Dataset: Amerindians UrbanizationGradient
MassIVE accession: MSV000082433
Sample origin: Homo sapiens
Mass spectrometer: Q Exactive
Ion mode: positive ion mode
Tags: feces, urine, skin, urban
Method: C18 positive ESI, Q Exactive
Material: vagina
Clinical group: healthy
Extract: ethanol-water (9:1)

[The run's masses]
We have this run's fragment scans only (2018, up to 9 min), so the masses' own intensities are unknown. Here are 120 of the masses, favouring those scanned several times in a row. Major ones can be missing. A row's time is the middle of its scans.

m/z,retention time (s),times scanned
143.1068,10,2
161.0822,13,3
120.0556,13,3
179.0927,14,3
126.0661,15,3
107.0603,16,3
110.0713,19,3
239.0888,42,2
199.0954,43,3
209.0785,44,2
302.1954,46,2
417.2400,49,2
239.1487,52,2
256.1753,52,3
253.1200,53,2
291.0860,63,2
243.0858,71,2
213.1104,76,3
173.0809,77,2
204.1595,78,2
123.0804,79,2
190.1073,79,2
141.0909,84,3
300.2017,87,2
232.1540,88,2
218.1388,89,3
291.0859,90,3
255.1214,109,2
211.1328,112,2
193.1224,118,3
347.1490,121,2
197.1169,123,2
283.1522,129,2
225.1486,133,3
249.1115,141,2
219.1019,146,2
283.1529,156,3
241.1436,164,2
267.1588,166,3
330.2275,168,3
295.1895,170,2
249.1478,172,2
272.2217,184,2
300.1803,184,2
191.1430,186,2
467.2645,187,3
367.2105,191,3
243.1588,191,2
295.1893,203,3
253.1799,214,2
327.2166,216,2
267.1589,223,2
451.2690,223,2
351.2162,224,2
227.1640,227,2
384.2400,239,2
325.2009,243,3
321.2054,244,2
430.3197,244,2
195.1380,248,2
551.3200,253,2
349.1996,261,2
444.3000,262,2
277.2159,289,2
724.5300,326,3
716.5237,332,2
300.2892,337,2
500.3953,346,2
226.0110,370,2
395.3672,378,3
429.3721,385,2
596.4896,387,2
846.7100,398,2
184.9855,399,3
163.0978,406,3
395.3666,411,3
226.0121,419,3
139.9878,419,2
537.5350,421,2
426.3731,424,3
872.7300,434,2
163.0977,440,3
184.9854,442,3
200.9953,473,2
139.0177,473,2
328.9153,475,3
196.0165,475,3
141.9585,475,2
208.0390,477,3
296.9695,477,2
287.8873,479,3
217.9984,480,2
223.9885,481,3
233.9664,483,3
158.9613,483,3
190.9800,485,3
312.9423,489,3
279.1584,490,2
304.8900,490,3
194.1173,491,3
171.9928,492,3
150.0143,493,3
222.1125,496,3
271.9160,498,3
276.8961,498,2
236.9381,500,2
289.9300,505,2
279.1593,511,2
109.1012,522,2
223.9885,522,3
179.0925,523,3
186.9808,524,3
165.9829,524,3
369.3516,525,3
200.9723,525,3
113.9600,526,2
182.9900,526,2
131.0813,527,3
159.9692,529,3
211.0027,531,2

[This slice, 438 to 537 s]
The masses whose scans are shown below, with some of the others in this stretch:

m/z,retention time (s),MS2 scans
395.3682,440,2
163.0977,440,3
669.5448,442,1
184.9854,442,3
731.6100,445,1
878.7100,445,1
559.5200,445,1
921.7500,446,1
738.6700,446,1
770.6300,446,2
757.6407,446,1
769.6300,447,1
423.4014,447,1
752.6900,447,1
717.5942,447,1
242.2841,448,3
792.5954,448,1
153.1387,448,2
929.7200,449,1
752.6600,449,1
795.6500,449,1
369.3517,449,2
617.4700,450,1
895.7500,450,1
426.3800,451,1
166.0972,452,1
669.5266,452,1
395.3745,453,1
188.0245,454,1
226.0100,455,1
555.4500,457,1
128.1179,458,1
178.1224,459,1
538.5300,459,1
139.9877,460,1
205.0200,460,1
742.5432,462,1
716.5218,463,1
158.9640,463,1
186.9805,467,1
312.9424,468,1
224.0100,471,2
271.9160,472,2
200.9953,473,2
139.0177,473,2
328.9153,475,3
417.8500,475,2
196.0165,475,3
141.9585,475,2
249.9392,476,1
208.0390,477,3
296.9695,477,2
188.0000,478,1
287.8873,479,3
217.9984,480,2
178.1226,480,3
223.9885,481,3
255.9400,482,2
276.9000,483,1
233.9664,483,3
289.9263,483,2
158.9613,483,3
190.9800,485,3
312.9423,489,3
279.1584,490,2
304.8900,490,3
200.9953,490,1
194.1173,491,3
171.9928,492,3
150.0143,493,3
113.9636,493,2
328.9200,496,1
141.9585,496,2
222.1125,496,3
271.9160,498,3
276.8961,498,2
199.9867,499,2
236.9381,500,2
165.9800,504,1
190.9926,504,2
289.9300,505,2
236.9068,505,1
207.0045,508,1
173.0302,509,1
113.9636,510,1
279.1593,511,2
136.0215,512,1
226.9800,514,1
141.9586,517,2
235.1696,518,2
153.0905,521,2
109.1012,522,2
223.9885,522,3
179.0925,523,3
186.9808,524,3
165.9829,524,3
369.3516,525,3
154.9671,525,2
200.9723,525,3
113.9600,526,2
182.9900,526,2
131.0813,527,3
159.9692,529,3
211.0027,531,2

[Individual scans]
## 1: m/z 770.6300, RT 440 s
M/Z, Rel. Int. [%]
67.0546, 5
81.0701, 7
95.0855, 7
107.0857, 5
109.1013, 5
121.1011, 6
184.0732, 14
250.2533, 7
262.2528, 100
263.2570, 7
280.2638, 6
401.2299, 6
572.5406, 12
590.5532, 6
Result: Small ions: 107.0857 C8H11+, 95.0855 C7H11+, 81.0701 C6H9+. No formula scored well. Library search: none.

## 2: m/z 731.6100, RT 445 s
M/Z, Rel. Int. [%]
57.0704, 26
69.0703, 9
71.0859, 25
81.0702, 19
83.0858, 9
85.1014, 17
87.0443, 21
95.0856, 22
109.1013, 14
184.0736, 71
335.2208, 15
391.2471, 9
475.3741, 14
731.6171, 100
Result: Fragments are those of a sphingomyelin. Mass fits SM 36:1;O2, C41H83N2O6P, as [M+H]+.

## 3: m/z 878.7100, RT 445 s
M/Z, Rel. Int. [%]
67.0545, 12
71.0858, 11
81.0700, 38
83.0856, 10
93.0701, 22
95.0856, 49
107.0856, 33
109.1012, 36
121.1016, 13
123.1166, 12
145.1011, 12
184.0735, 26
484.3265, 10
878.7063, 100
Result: Small ions: 109.1012 C8H13+, 107.0856 C8H11+, 95.0856 C7H11+, 93.0701 C7H9+, 81.0700 C6H9+. No formula scored well. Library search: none.

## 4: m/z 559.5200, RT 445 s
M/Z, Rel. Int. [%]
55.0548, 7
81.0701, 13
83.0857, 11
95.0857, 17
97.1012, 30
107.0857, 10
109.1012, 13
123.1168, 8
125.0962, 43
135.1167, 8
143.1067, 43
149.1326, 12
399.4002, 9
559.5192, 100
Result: Ion formula probably C36H67N2O2+. A better scan would help confirm this. (p = 0.66)

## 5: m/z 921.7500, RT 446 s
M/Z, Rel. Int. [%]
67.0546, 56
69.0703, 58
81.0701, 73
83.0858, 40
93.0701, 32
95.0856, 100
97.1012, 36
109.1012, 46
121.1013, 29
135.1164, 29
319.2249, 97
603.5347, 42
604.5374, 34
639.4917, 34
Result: Ion formula probably C57H102NaO7+.

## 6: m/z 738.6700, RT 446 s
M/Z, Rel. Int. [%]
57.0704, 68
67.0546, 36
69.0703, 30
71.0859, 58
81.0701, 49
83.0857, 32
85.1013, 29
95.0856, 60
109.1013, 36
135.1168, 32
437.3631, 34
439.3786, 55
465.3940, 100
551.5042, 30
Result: Small ions: 95.0856 C7H11+, 81.0701 C6H9+, 71.0859 C5H11+, 67.0546 C5H7+, 57.0704 C4H9+. Formula candidates: C44H88N3O5+ 0.12. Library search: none.

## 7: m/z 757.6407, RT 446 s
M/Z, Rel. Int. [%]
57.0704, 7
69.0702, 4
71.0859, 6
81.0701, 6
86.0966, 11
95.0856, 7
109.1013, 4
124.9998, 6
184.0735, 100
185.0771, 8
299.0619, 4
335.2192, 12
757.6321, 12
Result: Small ions: 95.0856 C7H11+, 86.0966 C5H12N+, 81.0701 C6H9+, 71.0859 C5H11+, 57.0704 C4H9+. No formula scored well. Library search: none.

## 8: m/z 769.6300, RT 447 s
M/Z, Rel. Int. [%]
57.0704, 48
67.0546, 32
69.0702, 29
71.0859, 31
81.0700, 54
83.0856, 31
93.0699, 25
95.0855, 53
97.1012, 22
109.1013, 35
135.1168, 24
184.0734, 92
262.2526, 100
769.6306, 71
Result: Small ions: 109.1013 C8H13+, 95.0855 C7H11+, 81.0700 C6H9+, 67.0546 C5H7+, 57.0704 C4H9+. No formula scored well. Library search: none.

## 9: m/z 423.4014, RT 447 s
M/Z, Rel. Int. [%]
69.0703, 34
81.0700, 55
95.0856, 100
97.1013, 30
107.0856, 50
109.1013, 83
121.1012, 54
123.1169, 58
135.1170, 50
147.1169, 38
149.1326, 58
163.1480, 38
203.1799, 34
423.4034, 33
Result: Ion formula probably C31H51+. A better scan would help confirm this. (p = 0.82)

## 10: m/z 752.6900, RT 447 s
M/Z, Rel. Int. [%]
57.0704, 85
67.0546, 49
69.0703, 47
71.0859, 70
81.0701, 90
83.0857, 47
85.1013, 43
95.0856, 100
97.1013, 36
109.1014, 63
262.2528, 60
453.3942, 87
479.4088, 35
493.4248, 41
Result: Small ions: 109.1014 C8H13+, 95.0856 C7H11+, 81.0701 C6H9+, 71.0859 C5H11+, 57.0704 C4H9+. No formula scored well. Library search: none.

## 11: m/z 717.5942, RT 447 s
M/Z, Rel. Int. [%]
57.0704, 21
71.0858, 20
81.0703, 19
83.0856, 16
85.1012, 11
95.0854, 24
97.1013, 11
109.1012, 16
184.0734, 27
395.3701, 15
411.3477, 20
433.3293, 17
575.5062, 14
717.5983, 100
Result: Fragment formulas: 184.0734 C5H15NO4P+, 95.0854 C7H11+. Fragments are those of a sphingomyelin. Mass fits SM 35:1;O2, C40H81N2O6P, as [M+H]+.

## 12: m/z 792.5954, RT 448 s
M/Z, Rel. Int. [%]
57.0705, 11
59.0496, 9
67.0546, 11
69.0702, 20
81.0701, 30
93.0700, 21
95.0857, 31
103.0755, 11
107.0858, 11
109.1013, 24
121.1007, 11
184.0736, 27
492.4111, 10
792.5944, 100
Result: C46H83NO7P+; most likely C46H82NO7P as [M+H]+. No structure assigned. (p = 0.75) Likely class: Glycerophospholipids. A better scan would help confirm this.

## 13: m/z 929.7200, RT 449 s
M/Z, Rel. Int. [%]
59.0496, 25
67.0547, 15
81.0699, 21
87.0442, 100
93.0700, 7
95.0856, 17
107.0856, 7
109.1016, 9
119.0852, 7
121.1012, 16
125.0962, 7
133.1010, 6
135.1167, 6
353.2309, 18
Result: Small ions: 95.0856 C7H11+, 87.0442 C4H7O2+, 81.0699 C6H9+, 67.0547 C5H7+, 59.0496 C3H7O+. No formula scored well. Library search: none.

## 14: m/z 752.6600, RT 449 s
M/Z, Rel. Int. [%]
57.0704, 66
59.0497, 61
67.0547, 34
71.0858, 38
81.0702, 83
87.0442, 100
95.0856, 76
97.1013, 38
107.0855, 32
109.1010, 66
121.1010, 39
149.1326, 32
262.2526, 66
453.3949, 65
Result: Small ions: 109.1010 C8H13+, 95.0856 C7H11+, 87.0442 C4H7O2+, 81.0702 C6H9+, 57.0704 C4H9+. No formula scored well. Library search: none.

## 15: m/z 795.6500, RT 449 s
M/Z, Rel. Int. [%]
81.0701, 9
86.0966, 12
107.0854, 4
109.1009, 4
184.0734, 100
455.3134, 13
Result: Small ions: 86.0966 C5H12N+, 81.0701 C6H9+. No formula scored well. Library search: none.

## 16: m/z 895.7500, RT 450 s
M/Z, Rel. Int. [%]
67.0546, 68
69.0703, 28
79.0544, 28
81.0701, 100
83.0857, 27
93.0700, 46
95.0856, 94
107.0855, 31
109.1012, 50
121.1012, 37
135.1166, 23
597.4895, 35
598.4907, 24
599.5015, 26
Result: Small ions: 109.1012 C8H13+, 95.0856 C7H11+, 93.0700 C7H9+, 81.0701 C6H9+, 67.0546 C5H7+. No formula scored well. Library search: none.

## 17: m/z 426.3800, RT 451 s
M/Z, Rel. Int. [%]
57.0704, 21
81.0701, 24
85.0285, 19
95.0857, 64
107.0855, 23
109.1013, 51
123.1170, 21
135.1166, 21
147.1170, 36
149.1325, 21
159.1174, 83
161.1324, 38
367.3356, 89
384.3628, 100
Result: Small ions: 161.1324 C12H17+, 159.1174 C12H15+, 147.1170 C11H15+, 109.1013 C8H13+, 95.0857 C7H11+. No formula scored well. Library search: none.

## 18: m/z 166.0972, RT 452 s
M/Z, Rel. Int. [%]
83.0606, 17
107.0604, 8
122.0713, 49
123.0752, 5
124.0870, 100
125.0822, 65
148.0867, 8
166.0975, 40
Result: Mass differences fit C2H2O to 124.0870. Assigned ions: 124.0870 C6H10N3+, 122.0713 C6H8N3+, 83.0606 C4H7N2+. C8H12N3O+; most likely C8H11N3O as [M+H]+. No structure assigned. (p = 0.88).
Ranked candidates for C8H11N3O [M+H]+: N-[(2-methylpyrimidin-4-yl)methyl]acetamide, CC(=O)NCc1ccnc(C)n1, p=0.05; CC(=O)Cc1cnc(C)nc1N (in silico), p=0.05; Cc1ncc(CCC=O)c(N)n1 (in silico), p=0.03; not listed, p=0.87

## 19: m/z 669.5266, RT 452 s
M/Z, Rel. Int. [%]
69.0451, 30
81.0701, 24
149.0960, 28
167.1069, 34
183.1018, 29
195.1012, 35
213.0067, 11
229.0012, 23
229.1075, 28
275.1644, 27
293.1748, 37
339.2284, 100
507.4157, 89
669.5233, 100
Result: Small ions: 81.0701 C6H9+, 69.0451 C3H5N2+. No formula scored well. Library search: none.

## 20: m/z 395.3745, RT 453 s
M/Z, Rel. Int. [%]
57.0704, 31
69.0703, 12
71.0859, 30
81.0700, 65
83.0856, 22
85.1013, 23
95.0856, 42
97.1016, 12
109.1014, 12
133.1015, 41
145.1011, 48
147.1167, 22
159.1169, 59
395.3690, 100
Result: Small ions: 159.1169 C12H15+, 145.1011 C11H13+, 95.0856 C7H11+, 81.0700 C6H9+, 57.0704 C4H9+. Formula candidates: C23H47N4O+ 0.31. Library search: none.

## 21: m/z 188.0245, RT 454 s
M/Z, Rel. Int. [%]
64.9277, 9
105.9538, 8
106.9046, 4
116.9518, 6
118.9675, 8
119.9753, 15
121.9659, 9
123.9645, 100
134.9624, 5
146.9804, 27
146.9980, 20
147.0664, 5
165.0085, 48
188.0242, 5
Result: Likely iron adduct ion: FeC5H12N2O2+. (p = 0.81)

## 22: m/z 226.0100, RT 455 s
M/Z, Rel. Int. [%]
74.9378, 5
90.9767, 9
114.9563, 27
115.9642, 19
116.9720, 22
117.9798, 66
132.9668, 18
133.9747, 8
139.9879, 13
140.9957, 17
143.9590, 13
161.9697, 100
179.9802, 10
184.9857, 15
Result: Likely inorganic or metal-containing ion. (p = 0.80)

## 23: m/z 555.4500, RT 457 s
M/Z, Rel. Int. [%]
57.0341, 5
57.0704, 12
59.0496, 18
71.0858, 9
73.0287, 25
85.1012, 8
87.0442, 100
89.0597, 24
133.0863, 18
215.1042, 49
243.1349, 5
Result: Small ions: 89.0597 C4H9O2+, 87.0442 C4H7O2+, 73.0287 C3H5O2+, 59.0496 C3H7O+, 57.0704 C4H9+. No formula scored well. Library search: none.

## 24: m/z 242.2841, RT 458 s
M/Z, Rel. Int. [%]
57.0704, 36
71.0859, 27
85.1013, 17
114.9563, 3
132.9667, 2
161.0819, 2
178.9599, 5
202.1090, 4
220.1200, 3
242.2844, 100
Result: Composition C16H36N+; not identified further. (p = 1.00) Likely class: Organonitrogen compounds.

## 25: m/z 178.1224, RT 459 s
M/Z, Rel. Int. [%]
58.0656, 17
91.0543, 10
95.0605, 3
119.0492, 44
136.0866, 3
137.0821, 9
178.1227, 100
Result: Composition C11H16NO+; not identified further. (p = 1.00).
Ranked candidates for C11H16NO [M]+: trimethyl(phenacyl)azanium, C[N+](C)(C)CC(=O)c1ccccc1, p=0.45; (4-formylphenyl)methyl-trimethylazanium, C[N+](C)(C)Cc1ccc(C=O)cc1, p=0.07; trimethyl-(2-oxo-1-phenylethyl)azanium, C[N+](C)(C)C(C=O)c1ccccc1, p=0.04; not listed, p=0.44

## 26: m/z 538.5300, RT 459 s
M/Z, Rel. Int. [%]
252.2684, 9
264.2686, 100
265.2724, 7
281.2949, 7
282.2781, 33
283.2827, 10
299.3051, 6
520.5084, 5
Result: Formula candidates: C33H68N3O2+ 0.19. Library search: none.

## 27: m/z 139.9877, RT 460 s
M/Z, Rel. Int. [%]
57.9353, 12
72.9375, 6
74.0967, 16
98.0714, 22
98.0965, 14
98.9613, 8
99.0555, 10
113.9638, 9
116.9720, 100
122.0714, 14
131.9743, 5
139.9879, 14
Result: Likely nickel adduct ion: NiC4H6N2+. (p = 0.60)

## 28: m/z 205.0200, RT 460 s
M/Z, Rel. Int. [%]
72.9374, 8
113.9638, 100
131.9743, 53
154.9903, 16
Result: Likely inorganic or metal-containing ion. (p = 0.80)

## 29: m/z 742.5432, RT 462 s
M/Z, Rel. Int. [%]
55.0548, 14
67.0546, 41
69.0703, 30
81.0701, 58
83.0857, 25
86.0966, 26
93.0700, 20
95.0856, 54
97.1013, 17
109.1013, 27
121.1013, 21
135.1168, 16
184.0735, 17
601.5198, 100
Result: Peaks explained: 601.5198 C39H69O4+, 95.0856 C7H11+, 81.0701 C6H9+. Composition C41H77NO8P+; not identified further. (p = 1.00) Likely class: Glycerophospholipids.

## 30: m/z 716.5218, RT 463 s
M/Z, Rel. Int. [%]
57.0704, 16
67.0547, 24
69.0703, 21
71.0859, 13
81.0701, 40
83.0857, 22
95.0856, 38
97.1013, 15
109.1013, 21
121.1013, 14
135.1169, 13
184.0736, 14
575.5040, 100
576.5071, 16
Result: Composition C39H75NO8P+; not identified further. (p = 1.00) Likely class: Glycerophospholipids.

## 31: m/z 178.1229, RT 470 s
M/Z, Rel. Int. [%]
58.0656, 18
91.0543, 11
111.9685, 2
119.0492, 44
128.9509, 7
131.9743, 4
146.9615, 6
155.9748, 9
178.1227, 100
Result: Composition C11H16NO+; not identified further. (p = 1.00).
Ranked candidates for C11H16NO [M]+: (2-formylphenyl)methyl-trimethylazanium, C[N+](C)(C)Cc1ccccc1C=O, p=0.28; trimethyl(phenacyl)azanium, C[N+](C)(C)CC(=O)c1ccccc1, p=0.17; (3-formylphenyl)methyl-trimethylazanium, C[N+](C)(C)Cc1cccc(C=O)c1, p=0.11; (4-formylphenyl)methyl-trimethylazanium, C[N+](C)(C)Cc1ccc(C=O)cc1, p=0.07; not listed, p=0.37

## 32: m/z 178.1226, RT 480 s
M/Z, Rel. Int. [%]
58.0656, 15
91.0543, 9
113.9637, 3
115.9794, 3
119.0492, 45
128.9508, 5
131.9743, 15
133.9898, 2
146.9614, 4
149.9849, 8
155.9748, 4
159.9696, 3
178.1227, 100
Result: Composition C11H16NO+; not identified further. (p = 0.99)

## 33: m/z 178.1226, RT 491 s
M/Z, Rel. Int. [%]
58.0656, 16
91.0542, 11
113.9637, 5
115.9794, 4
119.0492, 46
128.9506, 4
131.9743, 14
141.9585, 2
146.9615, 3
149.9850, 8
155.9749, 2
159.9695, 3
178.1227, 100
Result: Composition C11H16NO+; not identified further. (p = 0.99)

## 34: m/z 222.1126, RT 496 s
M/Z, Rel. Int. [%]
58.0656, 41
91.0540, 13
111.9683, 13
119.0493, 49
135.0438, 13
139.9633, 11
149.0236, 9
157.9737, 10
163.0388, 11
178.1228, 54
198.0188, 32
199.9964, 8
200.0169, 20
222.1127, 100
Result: Fragment formulas: 178.1228 C11H16NO+, 119.0493 C8H7O+. Composition C12H16NO3+; not identified further. (p = 1.00).
Ranked candidates for C12H16NO3 [M]+: C[N+](C)(C)CC(=O)c1ccc(C(=O)O)cc1 (in silico), p=0.10; C[N+](C)(C)C(C(=O)O)C(=O)c1ccccc1 (in silico), p=0.10; not listed, p=0.80

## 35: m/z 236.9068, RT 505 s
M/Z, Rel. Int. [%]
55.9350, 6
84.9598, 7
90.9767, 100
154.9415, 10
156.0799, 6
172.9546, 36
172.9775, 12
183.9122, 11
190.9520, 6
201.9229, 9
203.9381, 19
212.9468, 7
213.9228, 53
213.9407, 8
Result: Likely inorganic or metal-containing ion. (p = 0.80)

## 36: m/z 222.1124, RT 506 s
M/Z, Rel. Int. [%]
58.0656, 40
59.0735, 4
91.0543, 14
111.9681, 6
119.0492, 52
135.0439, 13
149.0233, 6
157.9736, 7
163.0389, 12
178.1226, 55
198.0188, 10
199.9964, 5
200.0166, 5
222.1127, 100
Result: Composition C12H16NO3+; not identified further. (p = 1.00).
Ranked candidates for C12H16NO3 [M]+: C[N+](C)(C)CC(=O)c1ccc(C(=O)O)cc1 (in silico), p=0.10; C[N+](C)(C)C(C(=O)O)C(=O)c1ccccc1 (in silico), p=0.10; not listed, p=0.80

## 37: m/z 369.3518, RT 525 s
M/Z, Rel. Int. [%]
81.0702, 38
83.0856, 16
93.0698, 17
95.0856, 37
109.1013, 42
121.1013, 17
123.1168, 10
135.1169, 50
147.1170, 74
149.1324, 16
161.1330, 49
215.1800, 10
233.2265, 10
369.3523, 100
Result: Composition C27H45+; not identified further. (p = 1.00) Likely class: Steroids and steroid derivatives.

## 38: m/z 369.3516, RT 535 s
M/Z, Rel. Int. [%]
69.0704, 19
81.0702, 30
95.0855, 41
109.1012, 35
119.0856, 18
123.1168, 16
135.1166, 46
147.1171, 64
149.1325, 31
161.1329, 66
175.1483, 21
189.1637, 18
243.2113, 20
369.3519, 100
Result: Composition C27H45+; not identified further. (p = 1.00) Likely class: Steroids and steroid derivatives.

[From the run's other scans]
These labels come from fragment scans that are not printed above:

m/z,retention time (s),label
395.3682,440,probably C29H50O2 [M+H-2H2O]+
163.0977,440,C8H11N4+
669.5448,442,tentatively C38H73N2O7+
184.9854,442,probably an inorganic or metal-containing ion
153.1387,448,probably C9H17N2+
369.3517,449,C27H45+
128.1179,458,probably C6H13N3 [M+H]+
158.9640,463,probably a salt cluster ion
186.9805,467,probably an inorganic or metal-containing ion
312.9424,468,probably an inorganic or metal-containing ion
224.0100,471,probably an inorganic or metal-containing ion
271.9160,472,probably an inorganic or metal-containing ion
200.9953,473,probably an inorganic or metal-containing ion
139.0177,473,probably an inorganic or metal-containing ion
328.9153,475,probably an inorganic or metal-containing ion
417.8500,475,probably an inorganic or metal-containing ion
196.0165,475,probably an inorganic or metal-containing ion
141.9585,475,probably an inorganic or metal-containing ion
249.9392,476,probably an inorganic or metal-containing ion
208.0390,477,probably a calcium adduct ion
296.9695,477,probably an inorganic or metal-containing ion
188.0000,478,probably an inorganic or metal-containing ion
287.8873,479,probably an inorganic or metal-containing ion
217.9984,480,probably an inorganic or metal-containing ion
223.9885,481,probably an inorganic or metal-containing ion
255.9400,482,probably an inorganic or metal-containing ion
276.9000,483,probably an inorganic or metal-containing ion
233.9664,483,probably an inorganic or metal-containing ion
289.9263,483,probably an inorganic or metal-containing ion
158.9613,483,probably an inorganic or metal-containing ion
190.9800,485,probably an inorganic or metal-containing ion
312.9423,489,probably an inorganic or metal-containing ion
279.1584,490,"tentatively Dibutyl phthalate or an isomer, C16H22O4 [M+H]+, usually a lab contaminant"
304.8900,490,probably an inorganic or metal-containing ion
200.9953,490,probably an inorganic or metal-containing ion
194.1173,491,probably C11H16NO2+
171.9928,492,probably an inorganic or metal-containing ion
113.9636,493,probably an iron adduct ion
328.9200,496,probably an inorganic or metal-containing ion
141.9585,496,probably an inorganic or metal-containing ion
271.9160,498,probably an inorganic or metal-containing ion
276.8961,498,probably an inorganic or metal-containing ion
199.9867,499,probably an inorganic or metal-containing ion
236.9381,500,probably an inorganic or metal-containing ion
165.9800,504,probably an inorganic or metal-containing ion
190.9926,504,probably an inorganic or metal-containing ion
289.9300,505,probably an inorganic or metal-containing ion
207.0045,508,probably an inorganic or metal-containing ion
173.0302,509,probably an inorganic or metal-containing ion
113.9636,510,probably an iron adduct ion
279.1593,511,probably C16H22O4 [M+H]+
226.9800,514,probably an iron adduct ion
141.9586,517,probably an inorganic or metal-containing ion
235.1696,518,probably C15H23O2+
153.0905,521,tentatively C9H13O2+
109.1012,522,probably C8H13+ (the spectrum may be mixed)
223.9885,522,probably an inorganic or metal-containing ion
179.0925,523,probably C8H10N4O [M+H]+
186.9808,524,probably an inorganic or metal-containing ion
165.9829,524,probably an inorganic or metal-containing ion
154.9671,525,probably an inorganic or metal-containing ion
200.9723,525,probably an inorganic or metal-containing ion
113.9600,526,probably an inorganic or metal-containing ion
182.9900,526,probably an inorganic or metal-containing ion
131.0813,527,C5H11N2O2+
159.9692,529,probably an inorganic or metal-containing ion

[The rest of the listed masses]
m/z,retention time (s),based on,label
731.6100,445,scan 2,"SM 36:1;O2, C41H83N2O6P [M+H]+"
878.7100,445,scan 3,no label
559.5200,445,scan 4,tentatively C36H67N2O2+
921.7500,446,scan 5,tentatively C57H102NaO7+
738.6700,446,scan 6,no label
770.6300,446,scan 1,no label
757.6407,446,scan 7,no label
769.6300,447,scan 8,no label
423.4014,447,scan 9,tentatively C31H51+
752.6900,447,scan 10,no label
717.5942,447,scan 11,"SM 35:1;O2, C40H81N2O6P [M+H]+"
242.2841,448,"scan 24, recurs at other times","C16H36N+ (perhaps background, or a peak's tail)"
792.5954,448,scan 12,probably C46H82NO7P [M+H]+
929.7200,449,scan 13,no label
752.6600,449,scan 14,no label
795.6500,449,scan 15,no label
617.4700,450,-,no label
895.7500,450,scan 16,no label
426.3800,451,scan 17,no label
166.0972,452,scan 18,probably C8H11N3O [M+H]+
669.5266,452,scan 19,no label
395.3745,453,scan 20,no label
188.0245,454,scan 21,probably an iron adduct ion
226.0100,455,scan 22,probably an inorganic or metal-containing ion
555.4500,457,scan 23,no label
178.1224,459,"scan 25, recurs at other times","C11H16NO+ (perhaps background, or a peak's tail)"
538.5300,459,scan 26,no label
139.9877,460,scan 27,probably a nickel adduct ion
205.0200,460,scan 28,probably an inorganic or metal-containing ion
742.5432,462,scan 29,C41H77NO8P+
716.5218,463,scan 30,C39H75NO8P+
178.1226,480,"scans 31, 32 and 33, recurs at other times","C11H16NO+ (perhaps background, or a peak's tail)"
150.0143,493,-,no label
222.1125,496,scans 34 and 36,C12H16NO3+
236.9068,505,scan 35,probably an inorganic or metal-containing ion
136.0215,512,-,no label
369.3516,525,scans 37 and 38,C27H45+
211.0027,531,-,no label